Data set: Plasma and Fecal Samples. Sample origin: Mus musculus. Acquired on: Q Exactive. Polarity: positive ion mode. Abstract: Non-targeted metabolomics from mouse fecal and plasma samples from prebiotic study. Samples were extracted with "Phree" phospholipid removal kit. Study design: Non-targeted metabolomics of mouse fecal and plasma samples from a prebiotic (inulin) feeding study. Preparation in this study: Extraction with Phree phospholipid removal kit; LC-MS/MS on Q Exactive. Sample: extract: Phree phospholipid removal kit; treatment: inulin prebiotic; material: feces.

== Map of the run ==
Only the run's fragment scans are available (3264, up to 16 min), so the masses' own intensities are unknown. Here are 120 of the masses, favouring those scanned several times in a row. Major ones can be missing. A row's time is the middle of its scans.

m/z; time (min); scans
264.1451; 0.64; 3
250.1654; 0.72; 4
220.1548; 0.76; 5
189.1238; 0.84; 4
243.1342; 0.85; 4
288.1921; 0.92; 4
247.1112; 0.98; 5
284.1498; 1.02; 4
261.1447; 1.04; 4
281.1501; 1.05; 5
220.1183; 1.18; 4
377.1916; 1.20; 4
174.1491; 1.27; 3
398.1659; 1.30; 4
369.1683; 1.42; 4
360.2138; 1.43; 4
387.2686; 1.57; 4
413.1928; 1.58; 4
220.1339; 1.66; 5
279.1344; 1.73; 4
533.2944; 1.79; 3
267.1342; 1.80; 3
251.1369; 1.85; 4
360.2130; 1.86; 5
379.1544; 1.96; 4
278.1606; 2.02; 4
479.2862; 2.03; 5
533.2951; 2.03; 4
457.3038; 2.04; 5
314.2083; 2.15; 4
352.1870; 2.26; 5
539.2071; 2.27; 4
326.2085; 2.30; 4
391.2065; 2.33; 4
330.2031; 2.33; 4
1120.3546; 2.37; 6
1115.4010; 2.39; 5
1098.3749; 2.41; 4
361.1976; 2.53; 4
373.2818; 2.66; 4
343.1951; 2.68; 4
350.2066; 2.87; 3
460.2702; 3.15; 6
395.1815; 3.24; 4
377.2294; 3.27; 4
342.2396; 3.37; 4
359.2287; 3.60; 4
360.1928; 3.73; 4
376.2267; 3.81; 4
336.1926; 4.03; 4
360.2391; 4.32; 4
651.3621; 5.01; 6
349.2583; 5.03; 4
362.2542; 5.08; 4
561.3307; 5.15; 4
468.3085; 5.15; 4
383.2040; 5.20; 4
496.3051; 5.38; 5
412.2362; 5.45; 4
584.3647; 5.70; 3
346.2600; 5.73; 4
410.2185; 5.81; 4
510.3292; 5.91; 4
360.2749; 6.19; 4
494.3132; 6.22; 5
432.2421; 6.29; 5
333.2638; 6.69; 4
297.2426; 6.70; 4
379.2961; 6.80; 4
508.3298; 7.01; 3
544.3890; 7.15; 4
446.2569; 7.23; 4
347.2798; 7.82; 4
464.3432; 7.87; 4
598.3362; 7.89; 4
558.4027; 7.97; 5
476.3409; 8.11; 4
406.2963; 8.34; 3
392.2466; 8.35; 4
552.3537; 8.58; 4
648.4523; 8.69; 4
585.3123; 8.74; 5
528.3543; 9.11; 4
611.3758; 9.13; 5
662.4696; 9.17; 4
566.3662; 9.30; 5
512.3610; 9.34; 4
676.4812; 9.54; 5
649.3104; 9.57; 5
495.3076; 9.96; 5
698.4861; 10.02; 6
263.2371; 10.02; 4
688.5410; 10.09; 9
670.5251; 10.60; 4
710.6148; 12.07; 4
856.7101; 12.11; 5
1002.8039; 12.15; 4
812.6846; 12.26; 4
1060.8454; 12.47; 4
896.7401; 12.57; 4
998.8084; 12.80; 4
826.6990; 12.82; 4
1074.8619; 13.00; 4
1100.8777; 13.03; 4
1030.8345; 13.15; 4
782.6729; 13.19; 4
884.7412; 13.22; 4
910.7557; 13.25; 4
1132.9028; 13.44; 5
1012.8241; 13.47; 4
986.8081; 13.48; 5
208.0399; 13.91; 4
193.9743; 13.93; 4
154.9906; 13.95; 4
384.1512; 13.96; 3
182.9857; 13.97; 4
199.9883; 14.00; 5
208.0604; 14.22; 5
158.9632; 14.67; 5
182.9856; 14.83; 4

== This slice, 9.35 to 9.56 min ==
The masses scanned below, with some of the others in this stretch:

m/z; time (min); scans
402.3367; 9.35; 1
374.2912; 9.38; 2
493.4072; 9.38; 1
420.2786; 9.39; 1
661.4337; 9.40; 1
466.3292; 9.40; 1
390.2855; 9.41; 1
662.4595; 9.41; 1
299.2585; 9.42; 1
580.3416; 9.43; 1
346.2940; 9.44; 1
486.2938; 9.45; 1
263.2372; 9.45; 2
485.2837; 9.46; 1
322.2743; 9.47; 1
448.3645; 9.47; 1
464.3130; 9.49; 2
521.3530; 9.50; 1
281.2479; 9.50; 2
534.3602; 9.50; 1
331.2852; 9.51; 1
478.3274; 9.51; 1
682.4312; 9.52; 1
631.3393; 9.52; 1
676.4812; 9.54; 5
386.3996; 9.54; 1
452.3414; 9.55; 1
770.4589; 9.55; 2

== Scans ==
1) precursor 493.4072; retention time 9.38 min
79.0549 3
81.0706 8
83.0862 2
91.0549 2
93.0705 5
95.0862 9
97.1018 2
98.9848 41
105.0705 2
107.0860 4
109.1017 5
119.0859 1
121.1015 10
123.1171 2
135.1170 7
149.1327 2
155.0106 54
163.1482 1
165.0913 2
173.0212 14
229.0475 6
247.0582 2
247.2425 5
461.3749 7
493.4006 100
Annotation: Small ions: 135.1170 C10H15+, 121.1015 C9H13+, 109.1017 C8H13+, 107.0860 C8H11+, 95.0862 C7H11+, 93.0705 C7H9+, 81.0706 C6H9+, 79.0549 C6H7+.

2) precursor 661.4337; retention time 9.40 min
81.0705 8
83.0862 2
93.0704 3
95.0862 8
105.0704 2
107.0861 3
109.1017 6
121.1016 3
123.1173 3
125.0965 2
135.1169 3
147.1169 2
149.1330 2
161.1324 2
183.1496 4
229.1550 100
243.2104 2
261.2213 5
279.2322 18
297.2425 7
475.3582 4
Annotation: Small ions: 109.1017 C8H13+, 95.0862 C7H11+, 81.0705 C6H9+.

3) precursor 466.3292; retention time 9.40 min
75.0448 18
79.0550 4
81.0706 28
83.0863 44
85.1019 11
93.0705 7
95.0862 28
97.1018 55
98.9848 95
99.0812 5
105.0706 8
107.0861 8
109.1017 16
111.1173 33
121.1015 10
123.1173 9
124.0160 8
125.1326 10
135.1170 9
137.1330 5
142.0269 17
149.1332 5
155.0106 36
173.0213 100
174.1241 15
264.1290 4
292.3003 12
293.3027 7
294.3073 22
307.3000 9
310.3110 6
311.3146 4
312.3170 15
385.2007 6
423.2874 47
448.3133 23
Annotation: Likely formula C23H48NO6P ([M+H]+, ion C23H49NO6P+). Estimated probability 0.97. Likely class: Glycerophospholipids.
Peak assignments:
  423.2874 = C21H44O6P+ (C2H5N lost)
  310.3110 = C20H40NO+
  307.3000 = C21H39O+
  292.3003 = C20H38N+
  173.0213 = C3H10O6P+
  155.0106 = C3H8O5P+
  149.1332 = C11H17+
  142.0269 = C2H9NO4P+
  137.1330 = C10H17+
  135.1170 = C10H15+
  125.1326 = C9H17+
  124.0160 = C2H7NO3P+
  123.1173 = C9H15+
  121.1015 = C9H13+
  111.1173 = C8H15+
  109.1017 = C8H13+
  107.0861 = C8H11+
  105.0706 = C8H9+
  99.0812 = C6H11O+
  98.9848 = H4O4P+
  97.1018 = C7H13+
  95.0862 = C7H11+
  93.0705 = C7H9+
  85.1019 = C6H13+
  83.0863 = C6H11+
  81.0706 = C6H9+
  79.0550 = C6H7+
  75.0448 = C3H7O2+

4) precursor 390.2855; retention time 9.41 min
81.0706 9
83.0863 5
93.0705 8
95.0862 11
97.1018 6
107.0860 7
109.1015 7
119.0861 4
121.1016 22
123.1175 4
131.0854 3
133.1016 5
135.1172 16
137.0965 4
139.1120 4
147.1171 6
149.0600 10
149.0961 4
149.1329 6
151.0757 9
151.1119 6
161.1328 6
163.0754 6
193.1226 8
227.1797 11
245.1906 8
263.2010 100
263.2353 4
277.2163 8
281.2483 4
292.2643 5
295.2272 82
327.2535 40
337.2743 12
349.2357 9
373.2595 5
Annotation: Best ion formula, uncertain: C20H40NO6+. Estimated probability 0.55.
Peak assignments:
  373.2595 = C20H37O6+ (NH3 lost)
  327.2535 = C19H35O4+ (CH5NO2 lost)
  295.2272 = C18H31O3+
  292.2643 = C19H34NO+
  277.2163 = C18H29O2+
  263.2010 = C17H27O2+
  245.1906 = C17H25O+
  227.1797 = C17H23+
  193.1226 = C12H17O2+
  163.0754 = C10H11O2+
  161.1328 = C12H17+
  151.1119 = C10H15O+
  151.0757 = C9H11O2+
  149.1329 = C11H17+
  149.0961 = C10H13O+
  149.0600 = C9H9O2+
  147.1171 = C11H15+
  137.0965 = C9H13O+
  135.1172 = C10H15+
  133.1016 = C10H13+
  121.1016 = C9H13+
  119.0861 = C9H11+
  109.1015 = C8H13+
  107.0860 = C8H11+
  97.1018 = C7H13+
  95.0862 = C7H11+
  93.0705 = C7H9+
  83.0863 = C6H11+
  81.0706 = C6H9+

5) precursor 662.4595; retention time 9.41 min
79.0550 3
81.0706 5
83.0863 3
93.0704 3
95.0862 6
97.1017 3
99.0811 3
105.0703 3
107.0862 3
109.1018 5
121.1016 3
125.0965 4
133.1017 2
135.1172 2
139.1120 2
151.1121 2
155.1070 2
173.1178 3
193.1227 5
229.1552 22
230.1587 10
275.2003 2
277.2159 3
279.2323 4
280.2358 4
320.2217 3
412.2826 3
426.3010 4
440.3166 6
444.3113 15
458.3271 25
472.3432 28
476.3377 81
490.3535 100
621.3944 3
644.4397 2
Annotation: Small ions: 95.0862 C7H11+, 81.0706 C6H9+.

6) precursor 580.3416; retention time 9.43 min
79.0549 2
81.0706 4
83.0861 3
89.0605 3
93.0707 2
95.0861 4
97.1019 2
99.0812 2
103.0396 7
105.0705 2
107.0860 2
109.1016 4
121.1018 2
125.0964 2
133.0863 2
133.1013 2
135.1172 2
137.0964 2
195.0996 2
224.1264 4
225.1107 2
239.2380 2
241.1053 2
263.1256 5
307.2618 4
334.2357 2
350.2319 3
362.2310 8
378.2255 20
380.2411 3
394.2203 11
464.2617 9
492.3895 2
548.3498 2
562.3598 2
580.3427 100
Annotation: Small ions: 135.1172 C10H15+, 133.1013 C10H13+, 121.1018 C9H13+, 109.1016 C8H13+, 107.0860 C8H11+, 105.0705 C8H9+, 103.0396 C4H7O3+, 99.0812 C6H11O+, 97.1019 C7H13+, 95.0861 C7H11+, 93.0707 C7H9+, 89.0605 C4H9O2+, 83.0861 C6H11+, 81.0706 C6H9+, 79.0549 C6H7+. Often a marker: 89.0605 (polyethylene glycol unit); isomers are possible.

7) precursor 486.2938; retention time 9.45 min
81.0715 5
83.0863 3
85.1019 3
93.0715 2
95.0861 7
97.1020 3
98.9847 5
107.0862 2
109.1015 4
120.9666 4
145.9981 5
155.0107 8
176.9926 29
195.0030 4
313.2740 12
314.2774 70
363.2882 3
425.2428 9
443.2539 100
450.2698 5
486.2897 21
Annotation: Likely the lipid LPE O-18:2 (C23H46NO6P, [M+Na]+). Estimated probability 0.82.
Peak assignments:
  443.2539 = C21H41NaO6P+ (C2H5N lost)
  425.2428 = C21H39NaO5P+ (C2H7NO lost)
  313.2740 = C19H37O3+
  195.0030 = C3H9NaO6P+
  176.9926 = C3H7NaO5P+
  145.9981 = C2H6NNaO3P+
  95.0861 = C7H11+

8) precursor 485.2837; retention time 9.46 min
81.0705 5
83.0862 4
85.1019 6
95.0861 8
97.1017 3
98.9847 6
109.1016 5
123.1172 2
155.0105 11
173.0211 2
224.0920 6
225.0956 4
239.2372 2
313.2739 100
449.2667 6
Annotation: Small ions: 95.0861 C7H11+, 85.1019 C6H13+, 81.0705 C6H9+.

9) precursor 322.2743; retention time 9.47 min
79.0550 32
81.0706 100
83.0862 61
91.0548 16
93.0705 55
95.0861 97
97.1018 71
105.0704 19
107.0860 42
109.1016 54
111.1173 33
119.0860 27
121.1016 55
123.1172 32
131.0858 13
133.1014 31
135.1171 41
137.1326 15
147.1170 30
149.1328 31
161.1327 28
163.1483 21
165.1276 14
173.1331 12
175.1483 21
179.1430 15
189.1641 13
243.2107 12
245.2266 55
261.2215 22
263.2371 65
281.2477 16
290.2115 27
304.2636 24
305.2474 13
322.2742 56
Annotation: Tentatively the lipid NAE 18:3 (C20H35NO2, [M+H]+). Estimated probability 0.57.
Peak assignments:
  322.2742 = C20H36NO2+ (precursor)
  305.2474 = C20H33O2+ (NH3 lost)
  304.2636 = C20H34NO+ (H2O lost)
  281.2477 = C18H33O2+ (C2H3N lost)
  263.2371 = C18H31O+ (C2H5NO lost)
  261.2215 = C18H29O+ (C2H7NO lost)
  245.2266 = C18H29+ (C2H7NO2 lost)
  243.2107 = C18H27+
  189.1641 = C14H21+
  179.1430 = C12H19O+
  175.1483 = C13H19+
  173.1331 = C13H17+
  165.1276 = C11H17O+
  163.1483 = C12H19+
  161.1327 = C12H17+
  149.1328 = C11H17+
  147.1170 = C11H15+
  137.1326 = C10H17+
  135.1171 = C10H15+
  133.1014 = C10H13+
  131.0858 = C10H11+
  123.1172 = C9H15+
  121.1016 = C9H13+
  119.0860 = C9H11+
  111.1173 = C8H15+
  109.1016 = C8H13+
  107.0860 = C8H11+
  105.0704 = C8H9+
  97.1018 = C7H13+
  95.0861 = C7H11+
  93.0705 = C7H9+
  91.0548 = C7H7+
  83.0862 = C6H11+
  81.0706 = C6H9+
  79.0550 = C6H7+

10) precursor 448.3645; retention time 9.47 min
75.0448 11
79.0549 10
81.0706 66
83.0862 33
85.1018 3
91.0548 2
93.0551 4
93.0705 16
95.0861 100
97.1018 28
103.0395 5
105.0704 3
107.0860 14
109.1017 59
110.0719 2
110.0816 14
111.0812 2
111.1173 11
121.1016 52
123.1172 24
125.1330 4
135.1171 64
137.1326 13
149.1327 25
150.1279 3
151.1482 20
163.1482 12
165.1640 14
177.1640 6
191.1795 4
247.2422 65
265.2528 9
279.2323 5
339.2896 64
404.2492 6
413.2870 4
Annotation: [M+NH4]+ of C24H46O6; a weak lead is Diglyceryl monooleate, CCCCCCCCC=CCCCCCCCC(=O)OCC(O)COCC(O)CO or something close to it. Estimated probability 0.51.
Possible structures for C24H46O6 [M+NH4]+ (probability):
  Diglyceryl monooleate, CCCCCCCCC=CCCCCCCCC(=O)OCC(O)COCC(O)CO, p=0.28
  [2-(2,3-dihydroxypropoxy)-3-hydroxypropyl] octadec-9-enoate, CCCCCCCCC=CCCCCCCCC(=O)OCC(CO)OCC(O)CO, p=0.09
  CCCCCCCCC=CCCCCCCCC(=O)OC(CO)COCC(O)CO, p=0.06
  other, p=0.57
Peak assignments:
  339.2896 = C21H39O3+
  177.1640 = C13H21+
  165.1640 = C12H21+
  163.1482 = C12H19+
  151.1482 = C11H19+
  149.1327 = C11H17+
  137.1326 = C10H17+
  135.1171 = C10H15+
  125.1330 = C9H17+
  123.1172 = C9H15+
  121.1016 = C9H13+
  111.1173 = C8H15+
  109.1017 = C8H13+
  107.0860 = C8H11+
  103.0395 = C4H7O3+
  97.1018 = C7H13+
  95.0861 = C7H11+
  93.0705 = C7H9+
  83.0862 = C6H11+
  81.0706 = C6H9+
  79.0549 = C6H7+
  75.0448 = C3H7O2+

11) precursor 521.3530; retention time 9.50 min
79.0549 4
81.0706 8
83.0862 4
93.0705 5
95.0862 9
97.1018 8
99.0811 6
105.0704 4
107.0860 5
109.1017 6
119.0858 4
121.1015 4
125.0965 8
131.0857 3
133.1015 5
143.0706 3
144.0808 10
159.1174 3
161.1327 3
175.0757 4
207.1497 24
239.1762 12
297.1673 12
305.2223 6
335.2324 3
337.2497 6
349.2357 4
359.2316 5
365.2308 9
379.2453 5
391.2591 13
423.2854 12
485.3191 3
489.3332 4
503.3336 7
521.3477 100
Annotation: Small ions: 161.1327 C12H17+, 159.1174 C12H15+, 144.0808 C10H10N+, 133.1015 C10H13+, 131.0857 C10H11+, 121.1015 C9H13+, 119.0858 C9H11+, 109.1017 C8H13+, 107.0860 C8H11+, 105.0704 C8H9+, 99.0811 C6H11O+, 97.1018 C7H13+, 95.0862 C7H11+, 93.0705 C7H9+, 83.0862 C6H11+, 81.0706 C6H9+, 79.0549 C6H7+.

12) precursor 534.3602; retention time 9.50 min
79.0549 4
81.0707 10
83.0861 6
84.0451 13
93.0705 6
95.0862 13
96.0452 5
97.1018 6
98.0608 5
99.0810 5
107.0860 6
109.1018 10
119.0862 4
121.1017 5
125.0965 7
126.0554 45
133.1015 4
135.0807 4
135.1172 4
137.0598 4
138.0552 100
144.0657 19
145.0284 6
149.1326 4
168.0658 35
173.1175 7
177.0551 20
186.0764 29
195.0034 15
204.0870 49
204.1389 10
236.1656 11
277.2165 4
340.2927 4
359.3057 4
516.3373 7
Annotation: Small ions: 144.0657 C6H10NO3+, 109.1018 C8H13+, 107.0860 C8H11+, 99.0810 C6H11O+, 97.1018 C7H13+, 96.0452 C5H6NO+, 95.0862 C7H11+, 93.0705 C7H9+, 84.0451 C4H6NO+, 83.0861 C6H11+, 81.0707 C6H9+.

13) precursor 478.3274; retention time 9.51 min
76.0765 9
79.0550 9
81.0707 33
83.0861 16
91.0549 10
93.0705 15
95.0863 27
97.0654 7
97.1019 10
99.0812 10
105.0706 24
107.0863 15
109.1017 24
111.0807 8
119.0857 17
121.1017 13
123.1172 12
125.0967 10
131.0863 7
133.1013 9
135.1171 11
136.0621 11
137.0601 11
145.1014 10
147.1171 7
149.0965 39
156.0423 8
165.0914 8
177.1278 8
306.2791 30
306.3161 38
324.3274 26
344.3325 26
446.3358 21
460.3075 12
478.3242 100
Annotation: Ranked ion formulas (unconfirmed): C26H44N3O5+ 0.14. Small ions: 147.1171 C11H15+, 145.1014 C11H13+, 135.1171 C10H15+, 133.1013 C10H13+, 131.0863 C10H11+, 125.0967 C8H13O+, 123.1172 C9H15+, 121.1017 C9H13+, 119.0857 C9H11+, 109.1017 C8H13+, 107.0863 C8H11+, 105.0706 C8H9+, 99.0812 C6H11O+, 97.1019 C7H13+, 97.0654 C6H9O+, 95.0863 C7H11+, 93.0705 C7H9+, 91.0549 C7H7+, 83.0861 C6H11+, 81.0707 C6H9+, 79.0550 C6H7+, 76.0765 C3H10NO+. Often a marker: 91.0549 (benzyl or tropylium); isomers are possible.

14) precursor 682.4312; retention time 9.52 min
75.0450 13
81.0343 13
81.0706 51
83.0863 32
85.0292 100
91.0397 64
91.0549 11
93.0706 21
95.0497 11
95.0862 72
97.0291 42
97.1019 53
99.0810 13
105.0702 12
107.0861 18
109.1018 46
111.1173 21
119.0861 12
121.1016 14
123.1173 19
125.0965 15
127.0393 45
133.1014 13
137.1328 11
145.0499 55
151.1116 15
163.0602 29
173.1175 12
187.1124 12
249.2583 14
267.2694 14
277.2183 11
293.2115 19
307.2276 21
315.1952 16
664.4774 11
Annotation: Ranked ion formulas (unconfirmed): C40H60NO8+ 0.34. Small ions: 137.1328 C10H17+, 133.1014 C10H13+, 123.1173 C9H15+, 121.1016 C9H13+, 119.0861 C9H11+, 111.1173 C8H15+, 109.1018 C8H13+, 107.0861 C8H11+, 105.0702 C8H9+, 99.0810 C6H11O+, 97.1019 C7H13+, 97.0291 C5H5O2+, 95.0862 C7H11+, 95.0497 C6H7O+, 93.0706 C7H9+, 91.0549 C7H7+, 91.0397 C3H7O3+, 85.0292 C4H5O2+, 83.0863 C6H11+, 81.0706 C6H9+, 81.0343 C5H5O+, 75.0450 C3H7O2+.

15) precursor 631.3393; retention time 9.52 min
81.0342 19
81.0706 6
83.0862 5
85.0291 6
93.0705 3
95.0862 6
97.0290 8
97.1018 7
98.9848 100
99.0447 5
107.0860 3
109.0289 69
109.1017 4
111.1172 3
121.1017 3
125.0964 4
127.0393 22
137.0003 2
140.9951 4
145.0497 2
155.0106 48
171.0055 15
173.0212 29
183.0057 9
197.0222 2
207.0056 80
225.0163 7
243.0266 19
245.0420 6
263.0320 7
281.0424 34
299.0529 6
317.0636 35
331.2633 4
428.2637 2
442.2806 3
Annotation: Small ions: 109.0289 C6H5O2+, 99.0447 C5H7O2+, 97.1018 C7H13+, 97.0290 C5H5O2+, 95.0862 C7H11+, 85.0291 C4H5O2+, 83.0862 C6H11+, 81.0706 C6H9+, 81.0342 C5H5O+.

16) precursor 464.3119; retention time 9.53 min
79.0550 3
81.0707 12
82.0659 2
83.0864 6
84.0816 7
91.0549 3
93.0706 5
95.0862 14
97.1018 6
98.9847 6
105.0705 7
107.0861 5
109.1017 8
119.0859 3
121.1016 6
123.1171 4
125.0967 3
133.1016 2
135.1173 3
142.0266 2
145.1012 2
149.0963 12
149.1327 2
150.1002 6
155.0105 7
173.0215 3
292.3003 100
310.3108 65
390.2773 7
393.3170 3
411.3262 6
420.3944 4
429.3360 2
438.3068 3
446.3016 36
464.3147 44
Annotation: Comes out with scan 7, and the two masses fit one molecule, C23H46NO6P, as [M+Na]+ there and [M+H]+ here. Lipid LPE O-18:2 (C23H46NO6P, [M+H]+); chains and positions are not fixed. Estimated probability 0.93.
Peak assignments:
  464.3147 = C23H47NO6P+ (precursor)
  390.2773 = C20H41NO4P+ (C3H6O2 lost)
  310.3108 = C20H40NO+
  292.3003 = C20H38N+
  155.0105 = C3H8O5P+
  149.0963 = C10H13O+
  121.1016 = C9H13+
  109.1017 = C8H13+
  107.0861 = C8H11+
  105.0705 = C8H9+
  98.9847 = H4O4P+
  97.1018 = C7H13+
  95.0862 = C7H11+
  93.0706 = C7H9+
  84.0816 = C5H10N+
  83.0864 = C6H11+
  81.0707 = C6H9+

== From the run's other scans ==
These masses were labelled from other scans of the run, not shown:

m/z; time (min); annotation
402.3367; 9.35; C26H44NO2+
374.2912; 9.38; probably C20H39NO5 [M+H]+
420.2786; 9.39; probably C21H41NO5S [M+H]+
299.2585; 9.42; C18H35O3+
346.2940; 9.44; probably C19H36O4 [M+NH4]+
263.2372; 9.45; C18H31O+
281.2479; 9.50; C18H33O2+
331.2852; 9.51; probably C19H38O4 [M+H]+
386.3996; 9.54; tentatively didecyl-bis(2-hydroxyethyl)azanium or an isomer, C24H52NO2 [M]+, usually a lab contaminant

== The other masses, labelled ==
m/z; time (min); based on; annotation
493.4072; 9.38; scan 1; unassigned
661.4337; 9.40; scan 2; unassigned
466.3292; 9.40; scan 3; probably C23H48NO6P [M+H]+
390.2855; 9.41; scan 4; tentatively C20H40NO6+
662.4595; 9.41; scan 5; unassigned
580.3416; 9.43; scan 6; unassigned
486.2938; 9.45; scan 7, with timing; probably [M+Na]+ of the molecule that gives 464.3130 (LPE O-18:2)
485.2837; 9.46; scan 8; unassigned
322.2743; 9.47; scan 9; tentatively NAE 18:3, C20H35NO2 [M+H]+
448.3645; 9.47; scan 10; tentatively Diglyceryl monooleate or an isomer, C24H46O6 [M+NH4]+
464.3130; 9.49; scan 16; LPE O-18:2, C23H46NO6P [M+H]+
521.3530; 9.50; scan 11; unassigned
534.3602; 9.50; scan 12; unassigned
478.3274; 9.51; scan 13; unassigned
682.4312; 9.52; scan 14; unassigned
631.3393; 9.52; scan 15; unassigned
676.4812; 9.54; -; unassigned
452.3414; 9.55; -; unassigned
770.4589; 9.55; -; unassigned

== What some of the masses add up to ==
- At 9.49 min, 2 masses probably come from one molecule, LPE O-18:2 (C23H46NO6P): 464.3130 [M+H]+ and 486.2938 [M+Na]+.